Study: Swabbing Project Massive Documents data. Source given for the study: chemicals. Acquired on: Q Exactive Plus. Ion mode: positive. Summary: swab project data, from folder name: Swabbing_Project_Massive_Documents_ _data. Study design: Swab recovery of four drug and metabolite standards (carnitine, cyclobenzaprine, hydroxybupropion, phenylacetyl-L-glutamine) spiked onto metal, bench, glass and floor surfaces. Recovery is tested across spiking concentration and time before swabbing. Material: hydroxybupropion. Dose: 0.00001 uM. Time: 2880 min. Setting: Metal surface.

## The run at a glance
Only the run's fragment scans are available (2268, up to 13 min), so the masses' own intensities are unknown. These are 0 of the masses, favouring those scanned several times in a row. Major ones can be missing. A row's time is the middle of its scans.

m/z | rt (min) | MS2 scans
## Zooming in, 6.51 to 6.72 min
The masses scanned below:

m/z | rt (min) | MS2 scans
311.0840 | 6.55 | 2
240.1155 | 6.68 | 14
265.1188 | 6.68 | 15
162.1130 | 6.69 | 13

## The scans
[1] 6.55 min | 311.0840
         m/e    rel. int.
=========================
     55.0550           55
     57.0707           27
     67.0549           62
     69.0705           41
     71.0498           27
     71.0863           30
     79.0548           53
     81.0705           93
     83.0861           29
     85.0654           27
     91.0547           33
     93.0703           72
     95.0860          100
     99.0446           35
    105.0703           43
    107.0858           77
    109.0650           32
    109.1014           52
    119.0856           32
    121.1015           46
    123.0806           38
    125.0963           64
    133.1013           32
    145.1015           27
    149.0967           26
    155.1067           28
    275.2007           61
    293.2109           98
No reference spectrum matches. No formula scored well. Small ions: 145.1015 C11H13+, 119.0856 C9H11+, 109.1014 C8H13+, 107.0858 C8H11+, 105.0703 C8H9+, 95.0860 C7H11+, 93.0703 C7H9+, 91.0547 C7H7+, 85.0654 C5H9O+, 83.0861 C6H11+, 81.0705 C6H9+, 79.0548 C6H7+, 71.0863 C5H11+, 71.0498 C4H7O+, 69.0705 C5H9+, 67.0549 C5H7+, 57.0707 C4H9+, 55.0550 C4H7+. Often a marker: 91.0547 (benzyl or tropylium); isomers are possible.

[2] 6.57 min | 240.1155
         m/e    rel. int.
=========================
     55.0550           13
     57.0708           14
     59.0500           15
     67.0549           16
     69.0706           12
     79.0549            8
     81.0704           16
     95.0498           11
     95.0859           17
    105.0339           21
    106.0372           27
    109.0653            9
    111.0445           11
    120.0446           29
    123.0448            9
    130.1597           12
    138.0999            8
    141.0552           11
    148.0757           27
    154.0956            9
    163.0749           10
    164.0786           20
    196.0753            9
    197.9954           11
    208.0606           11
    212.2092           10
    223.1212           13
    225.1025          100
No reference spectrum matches. No formula scored well. Small ions: 95.0859 C7H11+, 95.0498 C6H7O+, 81.0704 C6H9+, 79.0549 C6H7+, 69.0706 C5H9+, 67.0549 C5H7+, 59.0500 C3H7O+, 57.0708 C4H9+, 55.0550 C4H7+.

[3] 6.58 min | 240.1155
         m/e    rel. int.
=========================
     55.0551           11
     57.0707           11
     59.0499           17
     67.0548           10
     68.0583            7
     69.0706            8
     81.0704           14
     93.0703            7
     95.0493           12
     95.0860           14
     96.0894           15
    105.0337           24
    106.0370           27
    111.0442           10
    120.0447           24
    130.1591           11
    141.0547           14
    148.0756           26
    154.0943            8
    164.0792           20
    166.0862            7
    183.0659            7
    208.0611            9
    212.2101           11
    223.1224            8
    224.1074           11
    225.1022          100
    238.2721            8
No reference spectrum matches. No formula scored well. Small ions: 95.0860 C7H11+, 93.0703 C7H9+, 81.0704 C6H9+, 69.0706 C5H9+, 67.0548 C5H7+, 59.0499 C3H7O+, 57.0707 C4H9+, 55.0551 C4H7+.

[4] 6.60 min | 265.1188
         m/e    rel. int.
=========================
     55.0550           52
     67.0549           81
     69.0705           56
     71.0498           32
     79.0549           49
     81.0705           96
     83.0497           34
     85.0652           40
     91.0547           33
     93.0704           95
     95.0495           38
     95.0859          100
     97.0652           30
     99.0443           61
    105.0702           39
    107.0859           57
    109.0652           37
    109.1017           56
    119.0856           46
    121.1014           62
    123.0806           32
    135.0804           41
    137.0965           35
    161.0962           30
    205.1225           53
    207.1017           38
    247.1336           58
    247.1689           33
Composition C13H17N2O4+; not identified further. This scan alone may not settle the call.
Peaks:
  207.1017 = C12H15O3+
  161.0962 = C11H13O+
  137.0965 = C9H13O+
  135.0804 = C9H11O+
  121.1014 = C9H13+
  119.0856 = C9H11+
  109.1017 = C8H13+
  109.0652 = C7H9O+
  107.0859 = C8H11+
  105.0702 = C8H9+
  99.0443 = C5H7O2+
  97.0652 = C6H9O+
  95.0859 = C7H11+
  95.0495 = C6H7O+
  93.0704 = C7H9+
  91.0547 = C7H7+
  85.0652 = C5H9O+
  83.0497 = C5H7O+
  81.0705 = C6H9+
  79.0549 = C6H7+
  71.0498 = C4H7O+
  69.0705 = C5H9+
  67.0549 = C5H7+
  55.0550 = C4H7+

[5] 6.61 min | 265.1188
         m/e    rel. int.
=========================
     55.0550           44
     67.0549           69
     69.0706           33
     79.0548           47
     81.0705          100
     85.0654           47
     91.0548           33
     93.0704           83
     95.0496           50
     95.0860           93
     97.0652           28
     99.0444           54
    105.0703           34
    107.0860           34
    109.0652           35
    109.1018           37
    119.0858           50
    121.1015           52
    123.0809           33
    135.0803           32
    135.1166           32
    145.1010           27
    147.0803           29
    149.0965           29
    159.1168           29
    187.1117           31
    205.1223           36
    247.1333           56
Composition C13H17N2O4+; not identified further. This scan alone may not settle the call.
Peaks:
  159.1168 = C12H15+
  149.0965 = C10H13O+
  147.0803 = C10H11O+
  145.1010 = C11H13+
  135.1166 = C10H15+
  135.0803 = C9H11O+
  121.1015 = C9H13+
  119.0858 = C9H11+
  109.1018 = C8H13+
  109.0652 = C7H9O+
  107.0860 = C8H11+
  105.0703 = C8H9+
  99.0444 = C5H7O2+
  97.0652 = C6H9O+
  95.0860 = C7H11+
  95.0496 = C6H7O+
  93.0704 = C7H9+
  91.0548 = C7H7+
  85.0654 = C5H9O+
  81.0705 = C6H9+
  79.0548 = C6H7+
  69.0706 = C5H9+
  67.0549 = C5H7+
  55.0550 = C4H7+

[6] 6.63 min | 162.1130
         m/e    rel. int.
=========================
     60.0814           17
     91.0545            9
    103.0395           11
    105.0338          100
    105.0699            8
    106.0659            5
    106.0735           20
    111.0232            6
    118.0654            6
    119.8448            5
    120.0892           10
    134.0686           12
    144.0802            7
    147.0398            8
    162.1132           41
Best ion formula, uncertain: C7H16NO3+.

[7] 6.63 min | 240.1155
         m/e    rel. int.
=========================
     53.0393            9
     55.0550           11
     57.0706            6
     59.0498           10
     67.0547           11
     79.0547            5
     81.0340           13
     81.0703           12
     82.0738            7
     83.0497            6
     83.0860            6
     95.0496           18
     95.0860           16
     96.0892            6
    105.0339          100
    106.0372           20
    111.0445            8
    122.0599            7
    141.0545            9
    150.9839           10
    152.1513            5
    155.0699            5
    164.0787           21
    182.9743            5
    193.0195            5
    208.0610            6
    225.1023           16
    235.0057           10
Best ion formula, uncertain: C13H19ClNO+.
Peaks:
  122.0599 = C7H8NO+
  105.0339 = C7H5O+
  95.0860 = C7H11+
  95.0496 = C6H7O+
  83.0860 = C6H11+
  83.0497 = C5H7O+
  81.0703 = C6H9+
  81.0340 = C5H5O+
  79.0547 = C6H7+
  67.0547 = C5H7+
  59.0498 = C3H7O+
  57.0706 = C4H9+
  55.0550 = C4H7+
  53.0393 = C4H5+

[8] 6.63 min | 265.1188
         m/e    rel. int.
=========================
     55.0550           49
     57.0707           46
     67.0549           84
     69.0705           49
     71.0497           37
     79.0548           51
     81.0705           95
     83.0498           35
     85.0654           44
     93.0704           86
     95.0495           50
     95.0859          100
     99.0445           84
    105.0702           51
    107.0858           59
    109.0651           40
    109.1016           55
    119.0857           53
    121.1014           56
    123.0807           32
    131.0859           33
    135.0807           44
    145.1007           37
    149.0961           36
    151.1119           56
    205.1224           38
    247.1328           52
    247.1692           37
Composition C13H17N2O4+; not identified further. This scan alone may not settle the call.
Peaks:
  151.1119 = C10H15O+
  149.0961 = C10H13O+
  145.1007 = C11H13+
  135.0807 = C9H11O+
  131.0859 = C10H11+
  121.1014 = C9H13+
  119.0857 = C9H11+
  109.1016 = C8H13+
  109.0651 = C7H9O+
  107.0858 = C8H11+
  105.0702 = C8H9+
  99.0445 = C5H7O2+
  95.0859 = C7H11+
  95.0495 = C6H7O+
  93.0704 = C7H9+
  85.0654 = C5H9O+
  83.0498 = C5H7O+
  81.0705 = C6H9+
  79.0548 = C6H7+
  71.0497 = C4H7O+
  69.0705 = C5H9+
  67.0549 = C5H7+
  57.0707 = C4H9+
  55.0550 = C4H7+

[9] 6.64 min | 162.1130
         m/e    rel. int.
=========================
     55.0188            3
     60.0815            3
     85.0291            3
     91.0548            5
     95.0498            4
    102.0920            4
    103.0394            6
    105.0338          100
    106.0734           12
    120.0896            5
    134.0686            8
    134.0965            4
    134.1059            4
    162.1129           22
Best ion formula, uncertain: C7H16NO3+. Much of the strong signal is not assigned to this ion.

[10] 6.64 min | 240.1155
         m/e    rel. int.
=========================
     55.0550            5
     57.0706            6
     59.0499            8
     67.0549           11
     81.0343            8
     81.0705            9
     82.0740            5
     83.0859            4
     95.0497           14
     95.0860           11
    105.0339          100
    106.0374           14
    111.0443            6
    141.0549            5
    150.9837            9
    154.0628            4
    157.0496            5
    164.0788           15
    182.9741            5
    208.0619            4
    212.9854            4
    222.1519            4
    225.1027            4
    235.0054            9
Best ion formula, uncertain: C13H19ClNO+.
Peaks:
  105.0339 = C7H5O+
  95.0860 = C7H11+
  95.0497 = C6H7O+
  83.0859 = C6H11+
  81.0705 = C6H9+
  81.0343 = C5H5O+
  67.0549 = C5H7+
  59.0499 = C3H7O+
  57.0706 = C4H9+
  55.0550 = C4H7+

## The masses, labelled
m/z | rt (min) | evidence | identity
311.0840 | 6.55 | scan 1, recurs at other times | unknown (perhaps background, or a peak's tail)
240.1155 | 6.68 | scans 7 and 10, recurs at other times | tentatively C13H19ClNO+ (perhaps background, or a peak's tail)
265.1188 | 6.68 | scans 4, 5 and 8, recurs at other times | probably C13H17N2O4+ (perhaps background, or a peak's tail)
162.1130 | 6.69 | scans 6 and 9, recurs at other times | tentatively C7H16NO3+ (perhaps background, or a peak's tail)